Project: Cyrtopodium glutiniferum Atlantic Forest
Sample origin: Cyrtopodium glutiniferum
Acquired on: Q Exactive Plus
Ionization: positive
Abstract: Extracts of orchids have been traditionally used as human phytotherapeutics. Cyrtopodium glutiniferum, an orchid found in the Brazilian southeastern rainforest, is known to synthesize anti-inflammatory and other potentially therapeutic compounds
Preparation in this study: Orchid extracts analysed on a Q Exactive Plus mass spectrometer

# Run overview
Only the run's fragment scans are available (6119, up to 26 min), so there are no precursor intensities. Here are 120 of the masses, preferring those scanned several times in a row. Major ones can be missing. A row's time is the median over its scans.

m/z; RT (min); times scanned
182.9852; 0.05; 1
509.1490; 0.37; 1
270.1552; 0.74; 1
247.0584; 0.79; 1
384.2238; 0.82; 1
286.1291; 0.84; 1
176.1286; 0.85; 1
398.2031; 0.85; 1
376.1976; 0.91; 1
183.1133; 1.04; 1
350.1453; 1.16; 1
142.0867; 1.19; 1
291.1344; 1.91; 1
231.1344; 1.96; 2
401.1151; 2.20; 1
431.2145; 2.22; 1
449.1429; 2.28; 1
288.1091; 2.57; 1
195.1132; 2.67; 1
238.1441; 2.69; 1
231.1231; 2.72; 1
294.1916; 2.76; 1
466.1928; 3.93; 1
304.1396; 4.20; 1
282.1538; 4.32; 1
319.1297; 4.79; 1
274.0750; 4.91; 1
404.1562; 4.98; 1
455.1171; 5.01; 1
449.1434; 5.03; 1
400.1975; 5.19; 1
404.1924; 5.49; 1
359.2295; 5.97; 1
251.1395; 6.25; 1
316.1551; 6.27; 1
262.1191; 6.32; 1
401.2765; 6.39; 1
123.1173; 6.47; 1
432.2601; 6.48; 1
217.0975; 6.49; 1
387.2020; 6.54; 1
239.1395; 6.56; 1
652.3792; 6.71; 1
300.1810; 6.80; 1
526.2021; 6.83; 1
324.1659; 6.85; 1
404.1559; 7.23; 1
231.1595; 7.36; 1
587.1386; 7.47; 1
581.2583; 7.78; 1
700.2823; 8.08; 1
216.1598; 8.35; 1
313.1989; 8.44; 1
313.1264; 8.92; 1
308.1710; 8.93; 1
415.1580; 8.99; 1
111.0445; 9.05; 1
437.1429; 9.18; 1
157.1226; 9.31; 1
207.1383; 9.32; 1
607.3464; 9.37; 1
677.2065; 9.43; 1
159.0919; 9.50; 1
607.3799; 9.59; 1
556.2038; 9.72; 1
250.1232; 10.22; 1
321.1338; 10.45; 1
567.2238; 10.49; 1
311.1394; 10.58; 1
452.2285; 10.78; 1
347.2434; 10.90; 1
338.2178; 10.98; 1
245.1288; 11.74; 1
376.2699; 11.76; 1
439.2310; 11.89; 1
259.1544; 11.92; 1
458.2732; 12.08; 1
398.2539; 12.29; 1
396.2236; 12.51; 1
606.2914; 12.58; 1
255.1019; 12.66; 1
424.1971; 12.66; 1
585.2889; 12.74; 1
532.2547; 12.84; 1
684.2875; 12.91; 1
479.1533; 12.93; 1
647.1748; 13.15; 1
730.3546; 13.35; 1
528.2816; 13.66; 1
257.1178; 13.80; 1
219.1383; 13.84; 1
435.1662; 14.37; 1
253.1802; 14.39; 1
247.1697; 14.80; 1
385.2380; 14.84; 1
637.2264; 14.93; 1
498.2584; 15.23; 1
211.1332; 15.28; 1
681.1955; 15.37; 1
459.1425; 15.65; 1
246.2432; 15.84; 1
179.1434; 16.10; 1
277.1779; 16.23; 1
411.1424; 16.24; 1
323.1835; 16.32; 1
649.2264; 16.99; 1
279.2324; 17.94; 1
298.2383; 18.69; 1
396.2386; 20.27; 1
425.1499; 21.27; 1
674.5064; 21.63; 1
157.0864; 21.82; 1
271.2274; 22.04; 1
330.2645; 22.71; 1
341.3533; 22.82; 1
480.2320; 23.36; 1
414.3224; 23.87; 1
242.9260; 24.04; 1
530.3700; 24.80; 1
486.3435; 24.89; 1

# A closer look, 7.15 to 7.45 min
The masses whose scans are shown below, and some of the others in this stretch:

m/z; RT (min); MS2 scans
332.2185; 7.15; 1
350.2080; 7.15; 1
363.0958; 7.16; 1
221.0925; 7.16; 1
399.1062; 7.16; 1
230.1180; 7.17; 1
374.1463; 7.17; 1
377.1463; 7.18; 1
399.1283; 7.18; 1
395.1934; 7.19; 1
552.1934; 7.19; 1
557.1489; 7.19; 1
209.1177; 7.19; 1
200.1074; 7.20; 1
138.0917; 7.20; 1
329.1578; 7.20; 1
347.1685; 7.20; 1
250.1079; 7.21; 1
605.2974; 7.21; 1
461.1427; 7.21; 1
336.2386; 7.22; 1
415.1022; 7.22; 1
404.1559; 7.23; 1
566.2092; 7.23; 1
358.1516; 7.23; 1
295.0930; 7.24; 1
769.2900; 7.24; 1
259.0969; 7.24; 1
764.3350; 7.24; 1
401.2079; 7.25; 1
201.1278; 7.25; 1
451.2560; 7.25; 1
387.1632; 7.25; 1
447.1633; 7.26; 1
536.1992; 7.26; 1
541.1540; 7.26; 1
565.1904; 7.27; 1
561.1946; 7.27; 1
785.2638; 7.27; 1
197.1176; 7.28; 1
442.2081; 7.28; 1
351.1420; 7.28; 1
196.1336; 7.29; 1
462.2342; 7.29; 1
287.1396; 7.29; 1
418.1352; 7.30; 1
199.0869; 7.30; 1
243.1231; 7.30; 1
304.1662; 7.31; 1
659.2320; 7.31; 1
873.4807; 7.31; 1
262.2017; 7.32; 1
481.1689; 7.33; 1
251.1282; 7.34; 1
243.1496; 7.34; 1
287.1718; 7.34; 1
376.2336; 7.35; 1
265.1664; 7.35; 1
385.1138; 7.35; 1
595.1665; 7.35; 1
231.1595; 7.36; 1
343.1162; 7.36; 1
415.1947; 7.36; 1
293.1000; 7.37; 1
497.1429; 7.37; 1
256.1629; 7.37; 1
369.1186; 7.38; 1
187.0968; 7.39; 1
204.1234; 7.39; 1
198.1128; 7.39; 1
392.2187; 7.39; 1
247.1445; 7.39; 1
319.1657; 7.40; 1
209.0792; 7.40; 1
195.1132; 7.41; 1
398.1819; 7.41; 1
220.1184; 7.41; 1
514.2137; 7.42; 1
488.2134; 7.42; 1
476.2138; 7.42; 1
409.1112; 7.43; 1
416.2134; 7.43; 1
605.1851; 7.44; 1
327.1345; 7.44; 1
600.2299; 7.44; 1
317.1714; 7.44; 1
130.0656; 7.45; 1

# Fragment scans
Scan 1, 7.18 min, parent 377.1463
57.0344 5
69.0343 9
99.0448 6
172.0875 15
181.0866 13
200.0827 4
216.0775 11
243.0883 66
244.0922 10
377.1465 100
C17H20N4O6, seen as [M+H]+. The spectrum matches Riboflavin, Cc1cc2nc3c(=O)[nH]c(=O)nc-3n(CC(O)C(O)C(O)CO)c2cc1C (MSI level 2).
Fragment ions:
  m/z 377.1465 C17H21N4O6+ (precursor)
  m/z 216.0775 C11H10N3O2+ (C6H11NO4 lost)
  m/z 200.0827 C11H10N3O+ (C6H11NO5 lost)
  m/z 172.0875 C10H10N3+
  m/z 99.0448 C5H7O2+
  m/z 69.0343 C4H5O+
  m/z 57.0344 C3H5O+

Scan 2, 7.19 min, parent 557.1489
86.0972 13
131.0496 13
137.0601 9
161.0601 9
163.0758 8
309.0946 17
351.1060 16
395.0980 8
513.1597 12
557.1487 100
Losses from the precursor: CO2 to 513.1597, C6H10O5 to 395.0980. By mass alone: 86.0972 C5H12N+. Often a marker: 86.0972 (leucine or isoleucine immonium); isomers are possible. Formula: undetermined. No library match.

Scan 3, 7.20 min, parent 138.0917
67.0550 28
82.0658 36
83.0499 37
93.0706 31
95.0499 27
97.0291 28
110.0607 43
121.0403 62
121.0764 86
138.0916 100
The ion is C8H12NO+.
Fragment ions:
  m/z 138.0916 C8H12NO+ (precursor)
  m/z 110.0607 C6H8NO+ (C2H4 lost)
  m/z 95.0499 C6H7O+ (C2H5N lost)
  m/z 93.0706 C7H9+ (CH3NO lost)
  m/z 83.0499 C5H7O+ (C3H5N lost)
  m/z 82.0658 C5H8N+ (C3H4O lost)
  m/z 67.0550 C5H7+ (C3H5NO lost)

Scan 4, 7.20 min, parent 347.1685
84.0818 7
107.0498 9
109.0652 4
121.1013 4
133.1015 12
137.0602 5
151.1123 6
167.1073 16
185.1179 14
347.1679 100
By mass alone: 151.1123 C10H15O+, 133.1015 C10H13+, 109.0652 C7H9O+, 107.0498 C7H7O+. Formula: undetermined. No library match.

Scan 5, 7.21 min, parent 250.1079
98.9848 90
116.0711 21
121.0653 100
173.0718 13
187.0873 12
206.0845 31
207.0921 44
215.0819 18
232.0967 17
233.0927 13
Losses from the precursor: C5H7NO3 to 121.0653. By mass alone: 121.0653 C8H9O+, 116.0711 C5H10NO2+. Formula: undetermined. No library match.

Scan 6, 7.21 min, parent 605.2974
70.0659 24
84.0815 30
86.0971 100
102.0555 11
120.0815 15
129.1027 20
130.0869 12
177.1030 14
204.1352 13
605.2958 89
By mass alone: 130.0869 C6H12NO2+, 129.1027 C6H13N2O+, 120.0815 C8H10N+, 102.0555 C4H8NO2+, 86.0971 C5H12N+, 84.0815 C5H10N+, 70.0659 C4H8N+. Often a marker: 120.0815 (phenylalanine immonium), 86.0971 (leucine or isoleucine immonium), 84.0815 (lysine or pipecolate immonium); isomers are possible. Ranked ion formulas (unconfirmed): C25H45N6O9S+, score 0.17. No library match.

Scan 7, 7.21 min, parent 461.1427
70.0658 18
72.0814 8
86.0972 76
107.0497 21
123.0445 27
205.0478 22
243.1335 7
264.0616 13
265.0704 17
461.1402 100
By mass alone: 123.0445 C7H7O2+, 107.0497 C7H7O+, 86.0972 C5H12N+, 72.0814 C4H10N+, 70.0658 C4H8N+. Often a marker: 86.0972 (leucine or isoleucine immonium), 70.0658 (proline immonium); isomers are possible. Formula: undetermined. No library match.

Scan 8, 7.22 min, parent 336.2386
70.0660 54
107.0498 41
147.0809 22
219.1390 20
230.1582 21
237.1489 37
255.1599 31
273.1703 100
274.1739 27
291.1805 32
Best ion formula, uncertain: C16H34NO6+.
Fragment ions:
  m/z 273.1703 C14H25O5+
  m/z 255.1599 C14H23O4+
  m/z 237.1489 C14H21O3+
  m/z 219.1390 C14H19O2+
  m/z 147.0809 C10H11O+
  m/z 107.0498 C7H7O+

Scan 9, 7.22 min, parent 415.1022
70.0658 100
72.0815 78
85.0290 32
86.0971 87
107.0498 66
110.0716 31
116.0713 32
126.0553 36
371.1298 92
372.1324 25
Comes out with scan 1, and the two masses fit one molecule, C17H20N4O6, as [M+H]+ there and [M+K]+ here. From this scan alone: By mass alone: 126.0553 C6H8NO2+, 116.0713 C5H10NO2+, 110.0716 C5H8N3+, 107.0498 C7H7O+, 86.0971 C5H12N+, 85.0290 C4H5O2+, 72.0815 C4H10N+, 70.0658 C4H8N+. Often a marker: 110.0716 (histidine immonium), 86.0971 (leucine or isoleucine immonium), 70.0658 (proline immonium); isomers are possible. Formula: undetermined. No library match.

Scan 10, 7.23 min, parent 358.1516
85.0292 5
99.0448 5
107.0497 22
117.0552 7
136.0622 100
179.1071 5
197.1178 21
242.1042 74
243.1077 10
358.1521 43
[M+H]+ of C17H19N5O4; a weak lead is OCC1OC(n2cnc3c(NCc4ccc(O)cc4)ncnc32)CC1O or something close to it. Likely class: Purine nucleosides.
Fragment ions:
  m/z 358.1521 C17H20N5O4+ (precursor)
  m/z 242.1042 C12H12N5O+ (C5H8O3 lost)
  m/z 197.1178 C11H17O3+ (C6H3N5O lost)
  m/z 179.1071 C11H15O2+ (C6H5N5O2 lost)
  m/z 117.0552 C5H9O3+
  m/z 107.0497 C7H7O+
  m/z 99.0448 C5H7O2+
  m/z 85.0292 C4H5O2+
Possible structures for C17H19N5O4 [M+H]+ (probability):
  OCC1OC(n2cnc3c(NCc4ccc(O)cc4)ncnc32)CC1O (12%)
  other (88%)

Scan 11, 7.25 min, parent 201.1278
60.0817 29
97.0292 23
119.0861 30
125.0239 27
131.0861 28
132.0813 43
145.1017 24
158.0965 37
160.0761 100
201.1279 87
The ion is C14H17O+. May be an in-source fragment.

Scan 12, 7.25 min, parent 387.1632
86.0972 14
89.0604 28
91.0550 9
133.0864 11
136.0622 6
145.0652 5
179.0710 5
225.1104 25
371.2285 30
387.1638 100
Losses from the precursor: C6H10O5 to 225.1104. By mass alone: 145.0652 C10H9O+, 136.0622 C5H6N5+, 133.0864 C6H13O3+, 91.0550 C7H7+, 89.0604 C4H9O2+, 86.0972 C5H12N+. Often a marker: 136.0622 (protonated adenine), 133.0864 (polyethylene glycol unit), 91.0550 (benzyl or tropylium); isomers are possible. Formula: undetermined. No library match.

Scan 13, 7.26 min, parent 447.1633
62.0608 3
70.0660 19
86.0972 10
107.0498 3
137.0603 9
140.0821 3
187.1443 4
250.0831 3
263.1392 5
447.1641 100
By mass alone: 140.0821 C6H10N3O+, 107.0498 C7H7O+, 86.0972 C5H12N+, 70.0660 C4H8N+, 62.0608 C2H8NO+. Often a marker: 86.0972 (leucine or isoleucine immonium), 70.0660 (proline immonium); isomers are possible. Ranked ion formulas (unconfirmed): C19H23N6O7+, score 0.24. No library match.

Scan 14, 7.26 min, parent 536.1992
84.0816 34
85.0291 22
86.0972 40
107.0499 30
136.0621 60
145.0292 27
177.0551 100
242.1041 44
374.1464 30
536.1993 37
Losses from the precursor: C6H10O5 to 374.1464. By mass alone: 136.0621 C5H6N5+, 107.0499 C7H7O+, 86.0972 C5H12N+, 85.0291 C4H5O2+, 84.0816 C5H10N+. Often a marker: 136.0621 (protonated adenine), 86.0972 (leucine or isoleucine immonium), 84.0816 (lysine or pipecolate immonium); isomers are possible. Formula: undetermined. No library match.

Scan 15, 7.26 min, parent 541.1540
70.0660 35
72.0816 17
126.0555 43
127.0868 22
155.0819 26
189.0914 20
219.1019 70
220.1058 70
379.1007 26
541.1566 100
By mass alone: 155.0819 C7H11N2O2+, 127.0868 C6H11N2O+, 126.0555 C6H8NO2+, 72.0816 C4H10N+, 70.0660 C4H8N+. Often a marker: 70.0660 (proline immonium); isomers are possible. Formula: undetermined. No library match.

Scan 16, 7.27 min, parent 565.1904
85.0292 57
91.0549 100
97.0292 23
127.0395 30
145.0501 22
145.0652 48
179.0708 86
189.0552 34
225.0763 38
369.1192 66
Ranked ion formulas (unconfirmed): C25H34NaO13+, score 0.61. The first would be C25H34O13 as [M+Na]+. Assuming C25H34NaO13+: fragments: 369.1192 C17H21O9+, 225.0763 C11H13O5+, 189.0552 C11H9O3+, 179.0708 C10H11O3+, 145.0652 C10H9O+, 145.0501 C6H9O4+, 127.0395 C6H7O3+, 97.0292 C5H5O2+, 91.0549 C7H7+, 85.0292 C4H5O2+. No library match.

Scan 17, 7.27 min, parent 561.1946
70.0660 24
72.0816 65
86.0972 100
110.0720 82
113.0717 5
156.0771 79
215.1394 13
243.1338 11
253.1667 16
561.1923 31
By mass alone: 156.0771 C6H10N3O2+, 113.0717 C5H9N2O+, 110.0720 C5H8N3+, 86.0972 C5H12N+, 72.0816 C4H10N+, 70.0660 C4H8N+. Often a marker: 110.0720 (histidine immonium), 86.0972 (leucine or isoleucine immonium), 70.0660 (proline immonium); isomers are possible. Formula: undetermined. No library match.

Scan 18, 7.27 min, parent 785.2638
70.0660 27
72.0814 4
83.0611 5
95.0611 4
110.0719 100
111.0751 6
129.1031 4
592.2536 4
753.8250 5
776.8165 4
By mass alone: 110.0719 C5H8N3+, 83.0611 C4H7N2+, 70.0660 C4H8N+. Often a marker: 110.0719 (histidine immonium), 70.0660 (proline immonium); isomers are possible. Formula: undetermined. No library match.

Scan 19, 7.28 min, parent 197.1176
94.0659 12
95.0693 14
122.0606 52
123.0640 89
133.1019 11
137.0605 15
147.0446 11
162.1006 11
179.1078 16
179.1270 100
Best ion formula, uncertain: C11H17O3+. Much of the strong signal is not assigned to this ion.

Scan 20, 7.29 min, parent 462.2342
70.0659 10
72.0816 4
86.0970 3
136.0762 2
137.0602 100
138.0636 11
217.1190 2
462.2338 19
By mass alone: 70.0659 C4H8N+. Ranked ion formulas (unconfirmed): C21H36NO10+, score 0.78. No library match.

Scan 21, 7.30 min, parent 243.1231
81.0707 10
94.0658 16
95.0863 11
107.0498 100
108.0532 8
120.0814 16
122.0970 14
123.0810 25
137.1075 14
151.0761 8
Losses from the precursor: C6H10O5 to 81.0707. Ranked ion formulas (unconfirmed): C12H19O5+, score 0.64. The first would be C12H18O5 as [M+H]+. Assuming C12H19O5+: assigned ions: 151.0761 C9H11O2+, 123.0810 C8H11O+, 107.0498 C7H7O+, 95.0863 C7H11+, 81.0707 C6H9+. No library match.

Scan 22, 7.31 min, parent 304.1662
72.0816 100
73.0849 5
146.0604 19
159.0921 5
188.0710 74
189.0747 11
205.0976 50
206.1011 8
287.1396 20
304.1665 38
[M+H]+ of C16H21N3O3; probably Val-trp, CC(C)C(N)C(=O)NC(Cc1c[nH]c2ccccc12)C(=O)O or a near isomer. Likely class: Carboxylic acids and derivatives.
Fragment ions:
  m/z 304.1665 C16H22N3O3+ (precursor)
  m/z 287.1396 C16H19N2O3+ (NH3 lost)
  m/z 205.0976 C11H13N2O2+ (C5H9NO lost)
  m/z 188.0710 C11H10NO2+ (C5H12N2O lost)
  m/z 159.0921 C10H11N2+ (C6H11NO3 lost)
  m/z 146.0604 C9H8NO+ (C7H14N2O2 lost)
  m/z 72.0816 C4H10N+

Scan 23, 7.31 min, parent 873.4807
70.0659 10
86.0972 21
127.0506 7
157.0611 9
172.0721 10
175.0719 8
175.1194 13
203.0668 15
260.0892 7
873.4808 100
By mass alone: 172.0721 C6H10N3O3+, 127.0506 C5H7N2O2+, 86.0972 C5H12N+, 70.0659 C4H8N+. Often a marker: 86.0972 (leucine or isoleucine immonium), 70.0659 (proline immonium); isomers are possible. Formula: undetermined. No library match.

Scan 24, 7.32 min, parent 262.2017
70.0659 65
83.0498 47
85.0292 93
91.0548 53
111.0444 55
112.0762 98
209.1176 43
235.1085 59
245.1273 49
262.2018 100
Ranked ion formulas (unconfirmed): C13H28NO4+, score 0.71. Assuming C13H28NO4+: fragment formulas: 111.0444 C6H7O2+, 91.0548 C7H7+, 85.0292 C4H5O2+, 83.0498 C5H7O+. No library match.

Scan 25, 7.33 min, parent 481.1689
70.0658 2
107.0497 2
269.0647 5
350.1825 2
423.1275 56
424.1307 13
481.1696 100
Best ion formula, uncertain: C21H30NaO11+.
Fragment ions:
  m/z 481.1696 C21H30NaO11+ (precursor)
  m/z 423.1275 C18H24NaO10+ (C3H6O lost)
  m/z 269.0647 C10H14NaO7+

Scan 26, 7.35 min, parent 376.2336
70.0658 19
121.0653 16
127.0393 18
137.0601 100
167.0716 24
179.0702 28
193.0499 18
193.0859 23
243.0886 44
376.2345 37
Best ion formula, uncertain: C18H34NO7+. This scan alone may not settle the call.
Fragment ions:
  m/z 376.2345 C18H34NO7+ (precursor)
  m/z 193.0499 C10H9O4+
  m/z 167.0716 C9H11O3+
  m/z 137.0601 C8H9O2+
  m/z 127.0393 C6H7O3+
  m/z 121.0653 C8H9O+
  m/z 70.0658 C4H8N+

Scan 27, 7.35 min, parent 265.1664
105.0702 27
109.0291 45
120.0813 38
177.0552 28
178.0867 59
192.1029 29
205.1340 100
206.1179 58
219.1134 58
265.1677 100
By mass alone: 120.0813 C8H10N+, 105.0702 C8H9+. Often a marker: 120.0813 (phenylalanine immonium); isomers are possible. Formula: undetermined. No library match.

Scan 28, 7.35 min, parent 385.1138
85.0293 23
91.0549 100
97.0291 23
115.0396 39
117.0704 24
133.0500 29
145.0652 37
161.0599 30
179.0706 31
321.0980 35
Best ion formula, uncertain: C17H21O10+.
Fragment ions:
  m/z 321.0980 C16H17O7+ (CH2O2 + H2O lost)
  m/z 179.0706 C10H11O3+
  m/z 161.0599 C10H9O2+
  m/z 145.0652 C10H9O+
  m/z 133.0500 C5H9O4+
  m/z 117.0704 C9H9+
  m/z 115.0396 C5H7O3+
  m/z 97.0291 C5H5O2+
  m/z 91.0549 C7H7+
  m/z 85.0293 C4H5O2+

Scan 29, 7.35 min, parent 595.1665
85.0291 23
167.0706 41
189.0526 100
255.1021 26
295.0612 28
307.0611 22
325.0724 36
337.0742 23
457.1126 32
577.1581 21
C27H22F3N8O5+ fits the precursor's mass; [M+H]+ of C27H21F3N8O5. Structure not assigned.
Fragment ions:
  m/z 577.1581 C27H20F3N8O4+ (H2O lost)
  m/z 457.1126 C25H15F2N4O3+ (C2H7FN4O2 lost)
  m/z 85.0291 C4H5O2+

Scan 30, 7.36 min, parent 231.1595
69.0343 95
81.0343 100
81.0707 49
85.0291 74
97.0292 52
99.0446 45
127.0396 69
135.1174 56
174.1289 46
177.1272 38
Losses from the precursor: 3 H2O to 177.1272. By mass alone: 99.0446 C5H7O2+, 85.0291 C4H5O2+, 81.0707 C6H9+, 69.0343 C4H5O+. Formula: undetermined. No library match.

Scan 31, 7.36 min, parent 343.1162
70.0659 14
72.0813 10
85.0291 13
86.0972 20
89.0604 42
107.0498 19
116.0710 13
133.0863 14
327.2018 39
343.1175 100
By mass alone: 133.0863 C6H13O3+, 116.0710 C5H10NO2+, 107.0498 C7H7O+, 89.0604 C4H9O2+, 86.0972 C5H12N+, 85.0291 C4H5O2+, 72.0813 C4H10N+, 70.0659 C4H8N+. Often a marker: 133.0863 (polyethylene glycol unit), 89.0604 (polyethylene glycol unit), 86.0972 (leucine or isoleucine immonium); isomers are possible. Formula: undetermined. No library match.

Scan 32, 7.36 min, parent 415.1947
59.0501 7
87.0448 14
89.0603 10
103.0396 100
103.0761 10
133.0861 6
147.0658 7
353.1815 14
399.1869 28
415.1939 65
By mass alone: 147.0658 C6H11O4+, 103.0761 C5H11O2+, 103.0396 C4H7O3+, 89.0603 C4H9O2+, 87.0448 C4H7O2+. Formula: undetermined. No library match.

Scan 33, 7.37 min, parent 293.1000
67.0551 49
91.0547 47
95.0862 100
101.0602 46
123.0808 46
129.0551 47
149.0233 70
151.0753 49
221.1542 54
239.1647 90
By mass alone: 129.0551 C6H9O3+, 123.0808 C8H11O+, 101.0602 C5H9O2+, 95.0862 C7H11+, 91.0547 C7H7+. Often a marker: 91.0547 (benzyl or tropylium); isomers are possible. Formula: undetermined. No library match.

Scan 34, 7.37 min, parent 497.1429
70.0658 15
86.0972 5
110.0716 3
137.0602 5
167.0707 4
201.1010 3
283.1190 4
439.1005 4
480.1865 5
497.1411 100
By mass alone: 110.0716 C5H8N3+, 86.0972 C5H12N+, 70.0658 C4H8N+. Often a marker: 110.0716 (histidine immonium), 86.0972 (leucine or isoleucine immonium), 70.0658 (proline immonium); isomers are possible. Formula: undetermined. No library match.

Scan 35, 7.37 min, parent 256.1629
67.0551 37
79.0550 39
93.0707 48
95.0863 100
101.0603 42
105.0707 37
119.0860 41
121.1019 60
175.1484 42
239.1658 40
By mass alone: 101.0603 C5H9O2+. Formula: undetermined. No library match.

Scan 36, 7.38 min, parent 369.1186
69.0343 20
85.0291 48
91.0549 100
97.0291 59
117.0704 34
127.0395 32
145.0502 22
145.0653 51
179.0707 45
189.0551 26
The ion is C17H21O9+.
Fragment ions:
  m/z 189.0551 C11H9O3+ (C6H12O6 lost)
  m/z 179.0707 C10H11O3+ (C7H10O6 lost)
  m/z 145.0653 C10H9O+
  m/z 145.0502 C6H9O4+
  m/z 127.0395 C6H7O3+
  m/z 117.0704 C9H9+
  m/z 97.0291 C5H5O2+
  m/z 91.0549 C7H7+
  m/z 85.0291 C4H5O2+
  m/z 69.0343 C4H5O+

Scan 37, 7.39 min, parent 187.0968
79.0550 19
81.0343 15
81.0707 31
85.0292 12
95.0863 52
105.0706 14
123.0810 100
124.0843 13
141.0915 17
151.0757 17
The ion is C9H15O4+.
Fragment ions:
  m/z 151.0757 C9H11O2+ (2 H2O lost)
  m/z 141.0915 C8H13O2+ (CH2O2 lost)
  m/z 123.0810 C8H11O+ (CH2O2 + H2O lost)
  m/z 105.0706 C8H9+
  m/z 95.0863 C7H11+ (C2H4O4 lost)
  m/z 85.0292 C4H5O2+ (C5H10O2 lost)
  m/z 81.0707 C6H9+ (C3H6O4 lost)
  m/z 81.0343 C5H5O+ (C4H10O3 lost)
  m/z 79.0550 C6H7+ (C3H8O4 lost)

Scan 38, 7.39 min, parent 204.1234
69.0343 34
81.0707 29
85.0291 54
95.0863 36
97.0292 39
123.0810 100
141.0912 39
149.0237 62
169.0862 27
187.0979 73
The ion is C9H18NO4+.
Fragment ions:
  m/z 187.0979 C9H15O4+ (NH3 lost)
  m/z 169.0862 C9H13O3+ (H2O + NH3 lost)
  m/z 141.0912 C8H13O2+ (CH5NO2 lost)
  m/z 123.0810 C8H11O+
  m/z 97.0292 C5H5O2+
  m/z 95.0863 C7H11+ (C2H7NO4 lost)
  m/z 85.0291 C4H5O2+ (C5H13NO2 lost)
  m/z 81.0707 C6H9+ (C3H9NO4 lost)
  m/z 69.0343 C4H5O+ (C5H13NO3 lost)

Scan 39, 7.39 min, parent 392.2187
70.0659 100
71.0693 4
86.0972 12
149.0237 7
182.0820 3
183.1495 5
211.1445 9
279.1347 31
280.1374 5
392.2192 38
[M+H]+ of C20H29N3O5; a weak lead is Ile-Pro-Tyr, CCC(C)C(N)C(=O)N1CCCC1C(=O)NC(Cc1ccc(O)cc1)C(=O)O or something close to it. Likely class: Carboxylic acids and derivatives.
Fragment ions:
  m/z 392.2192 C20H30N3O5+ (precursor)
  m/z 279.1347 C14H19N2O4+ (C6H11NO lost)
  m/z 211.1445 C11H19N2O2+ (C9H11NO3 lost)
  m/z 183.1495 C10H19N2O+
  m/z 149.0237 C8H5O3+
  m/z 86.0972 C5H12N+
  m/z 70.0659 C4H8N+
Possible structures for C20H29N3O5 [M+H]+ (probability):
  Ile-Pro-Tyr, CCC(C)C(N)C(=O)N1CCCC1C(=O)NC(Cc1ccc(O)cc1)C(=O)O (29%)
  Leu-Pro-Tyr, CC(C)CC(N)C(=O)N1CCCC1C(=O)NC(Cc1ccc(O)cc1)C(=O)O (15%)
  other (56%)

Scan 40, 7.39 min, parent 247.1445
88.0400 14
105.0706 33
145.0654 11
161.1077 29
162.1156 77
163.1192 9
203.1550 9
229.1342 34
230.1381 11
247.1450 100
The ion is C14H19N2O2+.
Fragment ions:
  m/z 247.1450 C14H19N2O2+ (precursor)
  m/z 229.1342 C14H17N2O+ (H2O lost)
  m/z 203.1550 C13H19N2+ (CO2 lost)
  m/z 162.1156 C10H14N2+•
  m/z 161.1077 C10H13N2+ (C4H6O2 lost)
  m/z 145.0654 C10H9O+ (C4H10N2O lost)
  m/z 105.0706 C8H9+ (C6H10N2O2 lost)
  m/z 88.0400 C3H6NO2+ (C11H13N lost)

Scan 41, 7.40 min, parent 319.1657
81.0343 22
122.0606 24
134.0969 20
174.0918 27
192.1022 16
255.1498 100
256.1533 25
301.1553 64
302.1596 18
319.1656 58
Ion C17H23N2O4+, likely [M+H]+ of C17H22N2O4; structure open.
Fragment ions:
  m/z 319.1656 C17H23N2O4+ (precursor)
  m/z 255.1498 C16H19N2O+ (CH2O2 + H2O lost)
  m/z 192.1022 C11H14NO2+ (C6H9NO2 lost)
  m/z 174.0918 C11H12NO+ (C6H11NO3 lost)
  m/z 134.0969 C9H12N+ (C8H11NO4 lost)
  m/z 122.0606 C7H8NO+ (C10H15NO3 lost)
  m/z 81.0343 C5H5O+
Possible structures for C17H22N2O4 [M+H]+ (probability):
  O=Cc1ccc(CO)n1CCCCCn1c(C=O)ccc1CO (in silico) (11%)
  CCc1c(Cc2[nH]c(C(=O)O)c(C)c2CC)[nH]c(C(=O)O)c1C (3%)
  other (86%)

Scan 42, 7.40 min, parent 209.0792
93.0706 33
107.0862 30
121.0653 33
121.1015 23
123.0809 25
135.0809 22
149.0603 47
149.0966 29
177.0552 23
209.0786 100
Best ion formula, uncertain: C9H14NaO4+. This ion alone may not settle the call.
Fragment ions:
  m/z 209.0786 C9H14NaO4+ (precursor)
  m/z 149.0603 C9H9O2+
  m/z 135.0809 C9H11O+
  m/z 123.0809 C8H11O+ (CH3NaO3 lost)
  m/z 121.0653 C8H9O+
  m/z 107.0862 C8H11+ (CH3NaO4 lost)
  m/z 93.0706 C7H9+ (C2H5NaO4 lost)

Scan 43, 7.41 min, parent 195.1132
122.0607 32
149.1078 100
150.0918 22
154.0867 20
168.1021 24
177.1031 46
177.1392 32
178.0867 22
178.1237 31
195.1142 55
The ion is C10H15N2O2+.
Fragment ions:
  m/z 195.1142 C10H15N2O2+ (precursor)
  m/z 178.0867 C10H12NO2+ (NH3 lost)
  m/z 177.1031 C10H13N2O+ (H2O lost)
  m/z 168.1021 C9H14NO2+ (HCN lost)
  m/z 154.0867 C8H12NO2+ (C2H3N lost)
  m/z 150.0918 C9H12NO+ (CH3NO lost)
  m/z 149.1078 C9H13N2+ (CH2O2 lost)
  m/z 122.0607 C7H8NO+ (C3H7NO lost)

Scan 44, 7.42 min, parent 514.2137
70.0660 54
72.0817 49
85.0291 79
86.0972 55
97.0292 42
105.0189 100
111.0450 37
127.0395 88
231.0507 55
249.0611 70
The ion is C20H36NO14+.
Fragment ions:
  m/z 249.0611 C9H13O8+
  m/z 231.0507 C9H11O7+
  m/z 127.0395 C6H7O3+
  m/z 111.0450 C6H7O2+
  m/z 105.0189 C3H5O4+
  m/z 97.0292 C5H5O2+
  m/z 85.0291 C4H5O2+

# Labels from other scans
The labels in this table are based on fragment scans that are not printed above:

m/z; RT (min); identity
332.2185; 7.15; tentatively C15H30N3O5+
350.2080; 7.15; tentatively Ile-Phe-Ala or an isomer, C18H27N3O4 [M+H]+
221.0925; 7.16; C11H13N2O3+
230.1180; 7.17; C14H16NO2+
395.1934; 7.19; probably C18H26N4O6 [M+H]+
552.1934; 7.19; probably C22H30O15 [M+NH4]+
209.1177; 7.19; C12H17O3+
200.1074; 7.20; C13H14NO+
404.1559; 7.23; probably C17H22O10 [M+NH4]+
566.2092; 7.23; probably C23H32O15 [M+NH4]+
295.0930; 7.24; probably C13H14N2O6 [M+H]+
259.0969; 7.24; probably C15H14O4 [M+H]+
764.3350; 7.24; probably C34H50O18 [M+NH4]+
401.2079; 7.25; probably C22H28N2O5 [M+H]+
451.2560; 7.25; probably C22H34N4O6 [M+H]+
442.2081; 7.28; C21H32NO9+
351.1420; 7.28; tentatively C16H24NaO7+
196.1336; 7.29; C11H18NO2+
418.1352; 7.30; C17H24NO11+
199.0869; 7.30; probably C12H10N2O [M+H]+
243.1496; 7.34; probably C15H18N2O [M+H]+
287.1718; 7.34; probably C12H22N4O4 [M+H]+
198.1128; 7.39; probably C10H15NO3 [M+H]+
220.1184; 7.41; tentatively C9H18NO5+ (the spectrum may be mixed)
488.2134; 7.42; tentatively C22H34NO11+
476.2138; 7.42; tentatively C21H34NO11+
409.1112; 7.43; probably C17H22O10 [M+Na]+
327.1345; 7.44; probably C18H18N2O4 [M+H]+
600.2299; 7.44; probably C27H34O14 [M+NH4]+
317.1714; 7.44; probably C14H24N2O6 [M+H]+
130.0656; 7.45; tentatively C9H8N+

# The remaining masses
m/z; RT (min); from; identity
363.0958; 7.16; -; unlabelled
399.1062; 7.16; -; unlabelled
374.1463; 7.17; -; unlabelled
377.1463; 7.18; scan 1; putatively Riboflavin, C17H20N4O6 [M+H]+
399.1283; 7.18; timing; probably [M+Na]+ of the molecule that gives 377.1463 (putatively Riboflavin)
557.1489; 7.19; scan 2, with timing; probably [M+Na]+ of the molecule that gives 552.1934 (C22H30O15)
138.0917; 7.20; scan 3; C8H12NO+
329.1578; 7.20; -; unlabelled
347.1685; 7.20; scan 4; unlabelled
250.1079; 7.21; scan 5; unlabelled
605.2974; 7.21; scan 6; unlabelled
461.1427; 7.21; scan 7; unlabelled
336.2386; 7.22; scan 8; tentatively C16H34NO6+
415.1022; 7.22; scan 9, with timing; probably [M+K]+ of the molecule that gives 377.1463 (putatively Riboflavin)
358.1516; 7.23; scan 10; tentatively OCC1OC(n2cnc3c(NCc4ccc(O)cc4)ncnc32)CC1O or an isomer, C17H19N5O4 [M+H]+
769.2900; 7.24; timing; probably [M+Na]+ of the molecule that gives 764.3350 (C34H50O18)
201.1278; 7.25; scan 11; probably C14H17O+
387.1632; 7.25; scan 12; unlabelled
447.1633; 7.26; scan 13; unlabelled
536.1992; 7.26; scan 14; unlabelled
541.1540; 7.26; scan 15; unlabelled
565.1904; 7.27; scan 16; unlabelled
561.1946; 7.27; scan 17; unlabelled
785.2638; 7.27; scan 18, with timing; probably [M+K]+ of the molecule that gives 764.3350 (C34H50O18)
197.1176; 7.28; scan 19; tentatively C11H17O3+ (the spectrum may be mixed)
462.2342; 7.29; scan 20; unlabelled
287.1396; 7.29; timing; probably [M+H-NH3]+ of the molecule that gives 304.1662 (likely Val-trp or an isomer)
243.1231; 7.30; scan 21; unlabelled
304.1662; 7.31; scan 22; likely Val-trp or an isomer, C16H21N3O3 [M+H]+
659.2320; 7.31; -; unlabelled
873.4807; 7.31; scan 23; unlabelled
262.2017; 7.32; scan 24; unlabelled
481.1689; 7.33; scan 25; tentatively C21H30NaO11+
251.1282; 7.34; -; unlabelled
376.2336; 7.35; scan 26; tentatively C18H34NO7+
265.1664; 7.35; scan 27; unlabelled
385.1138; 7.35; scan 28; tentatively C17H21O10+
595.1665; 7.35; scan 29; probably C27H21F3N8O5 [M+H]+
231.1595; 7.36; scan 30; unlabelled
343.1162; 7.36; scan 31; unlabelled
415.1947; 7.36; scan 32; unlabelled
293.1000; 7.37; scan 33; unlabelled
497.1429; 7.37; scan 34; unlabelled
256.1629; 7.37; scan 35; unlabelled
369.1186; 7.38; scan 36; C17H21O9+
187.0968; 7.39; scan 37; C9H15O4+
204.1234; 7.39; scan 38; C9H18NO4+
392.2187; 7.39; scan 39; tentatively Ile-Pro-Tyr or an isomer, C20H29N3O5 [M+H]+
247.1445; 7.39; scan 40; C14H19N2O2+
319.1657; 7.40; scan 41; probably C17H22N2O4 [M+H]+
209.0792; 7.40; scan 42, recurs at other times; tentatively C9H14NaO4+ (perhaps background, or a peak's tail)
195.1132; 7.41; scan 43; C10H15N2O2+
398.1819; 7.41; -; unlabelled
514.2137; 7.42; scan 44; C20H36NO14+
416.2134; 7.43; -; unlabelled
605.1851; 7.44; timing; probably [M+Na]+ of the molecule that gives 600.2299 (C27H34O14)

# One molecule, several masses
- At 7.18 min, 3 masses probably come from one molecule, putatively Riboflavin (C17H20N4O6): 377.1463 [M+H]+, 399.1283 [M+Na]+ and 415.1022 [M+K]+.
- At 7.19 min, 2 masses probably come from one molecule, C22H30O15: 552.1934 [M+NH4]+ and 557.1489 [M+Na]+.
- At 7.24 min, 3 masses probably come from one molecule, C34H50O18: 764.3350 [M+NH4]+, 769.2900 [M+Na]+ and 785.2638 [M+K]+.
- At 7.31 min, 2 masses probably come from one molecule, likely Val-trp or an isomer (C16H21N3O3): 304.1662 [M+H]+ and 287.1396 [M+H-NH3]+.
- At 7.44 min, 2 masses probably come from one molecule, C27H34O14: 600.2299 [M+NH4]+ and 605.1851 [M+Na]+.